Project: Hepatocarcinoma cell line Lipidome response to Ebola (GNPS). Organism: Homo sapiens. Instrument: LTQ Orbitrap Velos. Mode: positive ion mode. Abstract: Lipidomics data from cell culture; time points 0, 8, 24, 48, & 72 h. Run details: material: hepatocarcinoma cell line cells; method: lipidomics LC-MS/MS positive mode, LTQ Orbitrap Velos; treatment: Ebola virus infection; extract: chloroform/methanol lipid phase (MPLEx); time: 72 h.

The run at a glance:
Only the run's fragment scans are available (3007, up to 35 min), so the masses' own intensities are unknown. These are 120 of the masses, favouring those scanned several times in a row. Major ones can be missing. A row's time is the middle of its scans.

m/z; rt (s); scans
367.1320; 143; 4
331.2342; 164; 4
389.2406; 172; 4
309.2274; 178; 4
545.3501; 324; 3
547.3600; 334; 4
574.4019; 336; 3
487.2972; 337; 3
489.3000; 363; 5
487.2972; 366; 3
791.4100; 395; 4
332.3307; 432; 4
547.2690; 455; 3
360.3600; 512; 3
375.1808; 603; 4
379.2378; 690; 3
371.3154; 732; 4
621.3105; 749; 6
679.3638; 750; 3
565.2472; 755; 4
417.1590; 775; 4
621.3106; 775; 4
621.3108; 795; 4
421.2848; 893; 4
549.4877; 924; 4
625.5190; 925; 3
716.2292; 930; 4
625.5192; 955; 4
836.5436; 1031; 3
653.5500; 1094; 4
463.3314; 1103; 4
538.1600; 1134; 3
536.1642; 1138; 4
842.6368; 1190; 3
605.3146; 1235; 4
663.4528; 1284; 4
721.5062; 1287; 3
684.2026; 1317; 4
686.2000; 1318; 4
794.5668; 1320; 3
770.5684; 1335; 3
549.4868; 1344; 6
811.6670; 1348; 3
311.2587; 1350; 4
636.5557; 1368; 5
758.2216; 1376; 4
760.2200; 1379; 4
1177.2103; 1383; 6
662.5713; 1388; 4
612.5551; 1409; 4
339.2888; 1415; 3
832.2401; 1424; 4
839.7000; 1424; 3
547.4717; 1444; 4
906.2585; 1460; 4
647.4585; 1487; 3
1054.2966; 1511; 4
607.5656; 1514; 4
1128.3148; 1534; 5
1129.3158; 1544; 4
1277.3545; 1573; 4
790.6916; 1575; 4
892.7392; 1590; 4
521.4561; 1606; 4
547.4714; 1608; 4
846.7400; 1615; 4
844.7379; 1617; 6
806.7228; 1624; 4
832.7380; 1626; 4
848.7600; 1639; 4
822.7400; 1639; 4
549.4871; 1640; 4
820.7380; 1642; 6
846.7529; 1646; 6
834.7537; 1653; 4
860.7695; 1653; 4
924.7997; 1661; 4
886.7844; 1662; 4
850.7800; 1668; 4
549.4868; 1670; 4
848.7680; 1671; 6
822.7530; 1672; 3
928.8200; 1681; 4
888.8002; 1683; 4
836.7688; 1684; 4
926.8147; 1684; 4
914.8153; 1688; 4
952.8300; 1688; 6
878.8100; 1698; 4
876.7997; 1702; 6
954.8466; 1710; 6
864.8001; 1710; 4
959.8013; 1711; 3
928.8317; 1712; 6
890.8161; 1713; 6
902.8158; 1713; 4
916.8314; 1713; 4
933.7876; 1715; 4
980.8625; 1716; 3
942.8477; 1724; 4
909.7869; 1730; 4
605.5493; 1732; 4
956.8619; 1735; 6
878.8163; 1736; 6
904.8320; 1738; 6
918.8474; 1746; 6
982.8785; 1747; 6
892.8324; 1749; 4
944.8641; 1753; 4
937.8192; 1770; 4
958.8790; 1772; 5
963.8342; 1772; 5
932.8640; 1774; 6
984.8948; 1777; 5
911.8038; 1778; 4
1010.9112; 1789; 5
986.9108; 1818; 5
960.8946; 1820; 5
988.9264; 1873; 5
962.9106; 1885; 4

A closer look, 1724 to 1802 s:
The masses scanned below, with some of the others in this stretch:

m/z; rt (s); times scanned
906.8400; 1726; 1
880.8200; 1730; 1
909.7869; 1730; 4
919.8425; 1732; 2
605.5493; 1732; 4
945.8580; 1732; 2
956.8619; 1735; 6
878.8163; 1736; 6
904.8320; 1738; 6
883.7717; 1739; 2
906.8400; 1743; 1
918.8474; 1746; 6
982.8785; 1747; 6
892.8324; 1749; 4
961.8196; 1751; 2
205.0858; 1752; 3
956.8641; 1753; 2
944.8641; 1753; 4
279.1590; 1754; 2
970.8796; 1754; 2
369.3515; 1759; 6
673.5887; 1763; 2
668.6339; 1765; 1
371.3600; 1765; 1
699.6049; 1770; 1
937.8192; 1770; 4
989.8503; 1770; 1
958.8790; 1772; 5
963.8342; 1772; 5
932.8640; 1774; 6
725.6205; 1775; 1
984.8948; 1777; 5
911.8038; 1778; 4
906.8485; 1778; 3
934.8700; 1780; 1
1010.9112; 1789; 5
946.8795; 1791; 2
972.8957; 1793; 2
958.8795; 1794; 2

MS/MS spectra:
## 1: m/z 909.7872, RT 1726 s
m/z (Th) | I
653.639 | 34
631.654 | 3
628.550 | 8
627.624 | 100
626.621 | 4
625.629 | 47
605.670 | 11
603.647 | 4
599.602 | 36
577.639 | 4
Ion formula C57H106NaO6+; adduct and structure open. This scan alone may not settle the call.

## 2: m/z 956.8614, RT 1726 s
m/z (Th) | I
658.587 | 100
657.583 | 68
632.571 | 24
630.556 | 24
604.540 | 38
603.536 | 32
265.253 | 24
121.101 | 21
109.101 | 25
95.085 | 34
Lipid: TG 58:4 (C61H110O6, [M+NH4]+). Only the total of carbons and double bonds is known.
Fragment ions:
657.583 C43H77O4+
603.536 C39H71O4+
265.253 C18H33O+
121.101 C9H13+
109.101 C8H13+
95.085 C7H11+

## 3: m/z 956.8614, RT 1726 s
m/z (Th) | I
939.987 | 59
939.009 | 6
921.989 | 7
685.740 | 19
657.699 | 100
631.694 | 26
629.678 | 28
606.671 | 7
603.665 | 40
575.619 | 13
Best ion formula, uncertain: C61H114NO6+.

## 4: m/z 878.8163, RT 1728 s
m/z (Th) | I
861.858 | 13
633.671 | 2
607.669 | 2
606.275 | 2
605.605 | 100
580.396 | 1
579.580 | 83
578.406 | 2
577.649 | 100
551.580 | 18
Best ion formula, uncertain: C55H108NO6+. This scan alone may not settle the call.

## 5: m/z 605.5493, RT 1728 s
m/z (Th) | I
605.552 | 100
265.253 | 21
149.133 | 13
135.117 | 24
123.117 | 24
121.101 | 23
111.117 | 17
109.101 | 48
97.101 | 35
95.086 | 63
Ion formula C39H73O4+; adduct and structure open. Estimated probability 0.96. Likely class: Glycerolipids.
Fragment ions:
605.552 precursor
265.253 C18H33O+
149.133 C11H17+
135.117 C10H15+
123.117 C9H15+
121.101 C9H13+
111.117 C8H15+
109.101 C8H13+
97.101 C7H13+
95.086 C7H11+

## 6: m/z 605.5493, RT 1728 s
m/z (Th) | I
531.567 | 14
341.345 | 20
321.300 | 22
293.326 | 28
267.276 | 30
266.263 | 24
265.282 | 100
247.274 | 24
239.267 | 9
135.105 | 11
Best ion formula, uncertain: C39H73O4+.

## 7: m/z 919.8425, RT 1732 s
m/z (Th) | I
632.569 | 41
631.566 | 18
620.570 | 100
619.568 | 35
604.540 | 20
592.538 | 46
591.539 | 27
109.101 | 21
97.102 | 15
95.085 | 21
Best ion formula, uncertain: C57H111N2O6+. Another ion of the same compound would help confirm this. Estimated probability 0.70.
Fragment ions:
631.566 C41H75O4+
619.568 C40H75O4+
109.101 C8H13+
97.102 C7H13+
95.085 C7H11+

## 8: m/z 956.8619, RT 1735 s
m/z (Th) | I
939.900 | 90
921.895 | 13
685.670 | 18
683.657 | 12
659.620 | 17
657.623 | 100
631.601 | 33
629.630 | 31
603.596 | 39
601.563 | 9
Best ion formula, uncertain: C61H114NO6+.

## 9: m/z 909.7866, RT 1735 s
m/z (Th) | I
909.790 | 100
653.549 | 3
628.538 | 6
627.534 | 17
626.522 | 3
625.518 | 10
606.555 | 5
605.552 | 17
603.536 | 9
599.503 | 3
Ion C57H106NaO6+, likely [M+Na]+ of C57H106O6; structure open. Estimated probability 0.96.
Fragment ions:
909.790 precursor
653.549 C41H74NaO4+
625.518 C39H70NaO4+
605.552 C39H73O4+
603.536 C39H71O4+

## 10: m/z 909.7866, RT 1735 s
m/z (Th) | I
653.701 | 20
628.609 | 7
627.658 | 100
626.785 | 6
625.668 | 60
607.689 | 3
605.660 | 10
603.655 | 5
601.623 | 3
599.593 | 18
Ion formula C57H106NaO6+; adduct and structure open. This scan alone may not settle the call.

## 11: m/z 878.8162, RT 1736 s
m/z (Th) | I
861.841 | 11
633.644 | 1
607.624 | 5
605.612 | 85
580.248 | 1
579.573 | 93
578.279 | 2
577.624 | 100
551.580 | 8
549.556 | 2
Best ion formula, uncertain: C55H108NO6+. Estimated probability 0.81.
Fragment ions:
579.573 C38H75O3+

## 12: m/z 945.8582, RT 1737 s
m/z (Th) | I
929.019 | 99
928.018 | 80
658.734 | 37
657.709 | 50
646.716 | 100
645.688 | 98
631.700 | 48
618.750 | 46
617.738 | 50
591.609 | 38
Ion formula C59H113N2O6+; adduct and structure open. Another ion of the same compound would help confirm this.

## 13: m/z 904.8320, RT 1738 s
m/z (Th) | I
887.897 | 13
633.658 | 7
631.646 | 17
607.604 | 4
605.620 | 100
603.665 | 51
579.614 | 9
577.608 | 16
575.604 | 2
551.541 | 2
Ion formula C57H110NO6+; adduct and structure open. This scan alone may not settle the call.

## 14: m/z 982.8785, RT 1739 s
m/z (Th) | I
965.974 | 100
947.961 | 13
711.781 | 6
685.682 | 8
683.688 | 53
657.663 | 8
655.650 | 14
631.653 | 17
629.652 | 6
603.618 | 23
Best ion formula, uncertain: C63H116NO6+. Some main peaks are unassigned, so the spectrum may be mixed.

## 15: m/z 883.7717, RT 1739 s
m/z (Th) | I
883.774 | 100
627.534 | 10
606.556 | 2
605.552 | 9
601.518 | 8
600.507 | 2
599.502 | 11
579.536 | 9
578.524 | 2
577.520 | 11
Ion C55H104NaO6+, likely [M+Na]+ of C55H104O6; structure open. Estimated probability 0.99. Likely class: Glycerolipids.
Fragment ions:
883.774 precursor
627.534 C39H72NaO4+
605.552 C39H73O4+
599.502 C37H68NaO4+
579.536 C37H71O4+
577.520 C37H69O4+

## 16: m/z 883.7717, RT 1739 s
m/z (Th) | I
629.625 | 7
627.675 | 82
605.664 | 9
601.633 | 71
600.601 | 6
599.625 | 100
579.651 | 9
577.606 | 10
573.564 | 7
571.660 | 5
Ion formula C55H104NaO6+; adduct and structure open. This scan alone may not settle the call.

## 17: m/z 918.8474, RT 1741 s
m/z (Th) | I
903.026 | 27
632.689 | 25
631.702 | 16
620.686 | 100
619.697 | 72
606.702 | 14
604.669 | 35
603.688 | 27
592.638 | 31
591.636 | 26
Best ion formula, uncertain: C58H112NO6+.

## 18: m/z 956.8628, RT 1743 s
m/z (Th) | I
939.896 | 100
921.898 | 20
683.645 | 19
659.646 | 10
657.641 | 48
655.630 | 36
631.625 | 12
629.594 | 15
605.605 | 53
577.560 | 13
Ion formula C61H114NO6+; adduct and structure open. This scan alone may not settle the call.

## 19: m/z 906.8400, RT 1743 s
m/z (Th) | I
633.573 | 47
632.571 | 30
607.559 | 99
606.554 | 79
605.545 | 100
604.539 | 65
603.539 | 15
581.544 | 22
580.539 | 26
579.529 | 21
Ion formula C57H110NO6+; adduct and structure open. The selected precursor is its M+2 isotope peak.

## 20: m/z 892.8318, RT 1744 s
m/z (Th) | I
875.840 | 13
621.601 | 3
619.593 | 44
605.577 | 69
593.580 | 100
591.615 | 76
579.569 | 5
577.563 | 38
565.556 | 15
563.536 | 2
Best ion formula, uncertain: C56H110NO6+. This scan alone may not settle the call.

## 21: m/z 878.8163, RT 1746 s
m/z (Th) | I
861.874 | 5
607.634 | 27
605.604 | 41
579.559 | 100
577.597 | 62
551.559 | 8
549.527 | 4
Elutes with scan 15, and together they fit one molecule, C55H104O6, as [M+Na]+ there and [M+NH4]+ here. That would make the ion C55H108NO6+.

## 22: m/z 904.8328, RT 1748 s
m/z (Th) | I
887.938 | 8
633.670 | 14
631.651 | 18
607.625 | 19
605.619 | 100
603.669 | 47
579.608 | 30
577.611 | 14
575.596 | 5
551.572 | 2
Best ion formula, uncertain: C57H110NO6+.

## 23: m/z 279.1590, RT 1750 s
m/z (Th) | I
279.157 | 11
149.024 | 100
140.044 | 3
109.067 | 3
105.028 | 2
Ion C16H23O4+, likely [M+H]+ of C16H22O4; structure open. Estimated probability 0.77. Likely class: Benzene and substituted derivatives.
Fragment ions:
279.157 precursor
149.024 C8H5O3+

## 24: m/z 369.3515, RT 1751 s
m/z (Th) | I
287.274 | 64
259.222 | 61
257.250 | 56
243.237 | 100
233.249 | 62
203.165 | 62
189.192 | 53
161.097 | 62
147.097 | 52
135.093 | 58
Ion formula C27H45+; adduct and structure open. This scan alone may not settle the call. Some main peaks are unassigned, so the spectrum may be mixed.

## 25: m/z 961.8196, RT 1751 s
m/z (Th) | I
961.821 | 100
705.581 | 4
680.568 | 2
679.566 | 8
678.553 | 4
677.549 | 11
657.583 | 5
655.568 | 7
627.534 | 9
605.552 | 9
Best ion formula, uncertain: C61H110NaO6+.
Fragment ions:
961.821 precursor
705.581 C45H78NaO4+
677.549 C43H74NaO4+
657.583 C43H77O4+
655.568 C43H75O4+
605.552 C39H73O4+

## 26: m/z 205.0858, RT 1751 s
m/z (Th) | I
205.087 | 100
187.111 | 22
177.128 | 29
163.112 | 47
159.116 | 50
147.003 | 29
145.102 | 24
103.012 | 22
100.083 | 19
Best ion formula, uncertain: C12H13O3+. This scan alone may not settle the call.

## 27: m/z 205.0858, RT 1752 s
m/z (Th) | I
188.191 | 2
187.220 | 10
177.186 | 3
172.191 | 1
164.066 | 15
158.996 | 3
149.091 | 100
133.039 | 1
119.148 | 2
Best ion formula, uncertain: C12H13O3+. This scan alone may not settle the call. Some main peaks are unassigned, so the spectrum may be mixed.

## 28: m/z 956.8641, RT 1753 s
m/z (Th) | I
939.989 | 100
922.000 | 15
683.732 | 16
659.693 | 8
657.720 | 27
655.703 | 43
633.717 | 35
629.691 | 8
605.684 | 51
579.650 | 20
Best ion formula, uncertain: C61H114NO6+. This scan alone may not settle the call.

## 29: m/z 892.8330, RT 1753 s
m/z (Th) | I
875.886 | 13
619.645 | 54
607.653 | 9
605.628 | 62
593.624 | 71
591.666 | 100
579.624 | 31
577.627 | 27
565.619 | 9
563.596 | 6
Best ion formula, uncertain: C56H110NO6+. This scan alone may not settle the call.

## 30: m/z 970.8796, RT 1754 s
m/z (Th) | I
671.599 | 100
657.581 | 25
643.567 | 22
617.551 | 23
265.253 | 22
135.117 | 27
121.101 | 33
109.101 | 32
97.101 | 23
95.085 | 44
[M+NH4]+ of TG 59:4, C62H112O6 (rule-based lipid annotation).
Fragment ions:
671.599 C44H79O4+
657.581 C43H77O4+
643.567 C42H75O4+
617.551 C40H73O4+
265.253 C18H33O+
135.117 C10H15+
121.101 C9H13+
109.101 C8H13+
97.101 C7H13+
95.085 C7H11+

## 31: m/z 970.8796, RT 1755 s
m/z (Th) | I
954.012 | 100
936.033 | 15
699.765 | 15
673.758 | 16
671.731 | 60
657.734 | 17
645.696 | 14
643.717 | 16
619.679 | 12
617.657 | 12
Best ion formula, uncertain: C62H116NO6+.

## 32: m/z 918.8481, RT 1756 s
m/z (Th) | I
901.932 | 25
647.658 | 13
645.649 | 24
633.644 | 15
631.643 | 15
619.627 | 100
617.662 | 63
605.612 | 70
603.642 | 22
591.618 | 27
Ion formula C58H112NO6+; adduct and structure open. Estimated probability 0.98. Likely class: Glycerolipids. This scan alone may not settle the call.
Fragment ions:
617.662 C43H85O+

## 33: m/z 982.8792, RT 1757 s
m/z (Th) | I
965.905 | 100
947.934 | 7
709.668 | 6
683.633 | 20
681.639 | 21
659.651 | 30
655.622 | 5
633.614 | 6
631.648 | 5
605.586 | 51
Best ion formula, uncertain: C63H116NO6+. This scan alone may not settle the call. Estimated probability 0.78.
Fragment ions:
683.633 C46H83O3+
681.639 C43H85O5+
659.651 C48H83+
655.622 C41H83O5+
605.586 C40H77O3+

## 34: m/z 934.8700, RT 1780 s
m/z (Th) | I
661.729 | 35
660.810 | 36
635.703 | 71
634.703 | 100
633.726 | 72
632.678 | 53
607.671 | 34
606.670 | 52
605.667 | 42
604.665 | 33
Ion formula C59H114NO6+; adduct and structure open. The selected precursor is its M+2 isotope peak.

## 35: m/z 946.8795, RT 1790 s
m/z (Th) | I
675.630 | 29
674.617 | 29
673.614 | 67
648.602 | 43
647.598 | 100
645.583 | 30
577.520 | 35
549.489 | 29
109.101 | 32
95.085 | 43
Level 3: TG 57:2 | C60H112O6 | [M+NH4]+.
Fragment ions:
675.630 C44H83O4+
673.614 C44H81O4+
647.598 C42H79O4+
645.583 C42H77O4+
577.520 C37H69O4+
549.489 C35H65O4+
109.101 C8H13+
95.085 C7H11+

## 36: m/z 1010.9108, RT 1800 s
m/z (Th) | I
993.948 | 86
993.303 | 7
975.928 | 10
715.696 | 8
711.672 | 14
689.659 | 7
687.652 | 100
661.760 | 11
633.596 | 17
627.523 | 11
Best ion formula, uncertain: C65H120NO6+.
Fragment ions:
715.696 C48H91O3+
687.652 C42H87O6+
661.760 C47H97+
633.596 C45H77O+
627.523 C40H69NO4+•

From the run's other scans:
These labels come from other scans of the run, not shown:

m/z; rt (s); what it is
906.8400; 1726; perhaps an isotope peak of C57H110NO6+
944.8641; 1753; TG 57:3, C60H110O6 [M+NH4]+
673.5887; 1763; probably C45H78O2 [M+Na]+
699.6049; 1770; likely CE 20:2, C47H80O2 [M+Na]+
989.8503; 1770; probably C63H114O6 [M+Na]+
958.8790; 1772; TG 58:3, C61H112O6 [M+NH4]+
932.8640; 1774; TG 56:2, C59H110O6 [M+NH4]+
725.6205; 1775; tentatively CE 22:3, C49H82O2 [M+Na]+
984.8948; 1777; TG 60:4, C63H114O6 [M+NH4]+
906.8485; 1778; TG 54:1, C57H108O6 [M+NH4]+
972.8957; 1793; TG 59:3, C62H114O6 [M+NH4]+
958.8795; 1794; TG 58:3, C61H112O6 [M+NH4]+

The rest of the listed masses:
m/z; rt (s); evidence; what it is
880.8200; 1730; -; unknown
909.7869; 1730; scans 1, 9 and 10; probably C57H106O6 [M+Na]+
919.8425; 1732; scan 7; tentatively C57H111N2O6+
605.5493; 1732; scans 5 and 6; C39H73O4+
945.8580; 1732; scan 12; probably C59H113N2O6+
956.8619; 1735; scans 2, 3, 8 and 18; TG 58:4, C61H110O6 [M+NH4]+
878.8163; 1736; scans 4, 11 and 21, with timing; probably [M+NH4]+ of the molecule that gives 883.7717 (C55H104O6)
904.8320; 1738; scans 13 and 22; probably C57H110NO6+
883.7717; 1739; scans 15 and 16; probably C55H104O6 [M+Na]+
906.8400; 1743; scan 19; perhaps an isotope peak of C57H110NO6+
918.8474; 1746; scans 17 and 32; tentatively C58H112NO6+
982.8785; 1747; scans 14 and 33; tentatively C63H116NO6+ (the spectrum may be mixed)
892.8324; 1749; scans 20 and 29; tentatively C56H110NO6+
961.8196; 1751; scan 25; tentatively C61H110NaO6+
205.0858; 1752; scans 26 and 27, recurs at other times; tentatively C12H13O3+ (perhaps background, or a peak's tail)
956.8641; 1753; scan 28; tentatively C61H114NO6+
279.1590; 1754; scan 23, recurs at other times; probably C16H22O4 [M+H]+ (perhaps background, or a peak's tail)
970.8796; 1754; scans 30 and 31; TG 59:4, C62H112O6 [M+NH4]+
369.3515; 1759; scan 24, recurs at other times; probably C27H45+ (the spectrum may be mixed) (perhaps background, or a peak's tail)
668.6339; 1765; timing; probably [M+NH4]+ of the molecule that gives 673.5887 (C45H78O2)
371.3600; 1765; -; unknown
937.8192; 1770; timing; probably [M+Na]+ of the molecule that gives 932.8640 (TG 56:2)
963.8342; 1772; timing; probably [M+Na]+ of the molecule that gives 958.8790 (TG 58:3)
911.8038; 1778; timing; probably [M+Na]+ of the molecule that gives 906.8485 (TG 54:1)
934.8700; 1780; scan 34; perhaps an isotope peak of C59H114NO6+
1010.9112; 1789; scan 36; tentatively C65H120NO6+
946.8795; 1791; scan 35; TG 57:2, C60H112O6 [M+NH4]+

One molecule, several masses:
- At 1739 s, 2 masses probably come from one molecule, C55H104O6: 883.7717 [M+Na]+ and 878.8163 [M+NH4]+.
- At 1763 s, 2 masses probably come from one molecule, C45H78O2: 673.5887 [M+Na]+ and 668.6339 [M+NH4]+.
- At 1772 s, 2 masses probably come from one molecule, TG 58:3 (C61H112O6): 958.8790 [M+NH4]+ and 963.8342 [M+Na]+.
- At 1774 s, 2 masses probably come from one molecule, TG 56:2 (C59H110O6): 932.8640 [M+NH4]+ and 937.8192 [M+Na]+.
- At 1778 s, 2 masses probably come from one molecule, TG 54:1 (C57H108O6): 906.8485 [M+NH4]+ and 911.8038 [M+Na]+.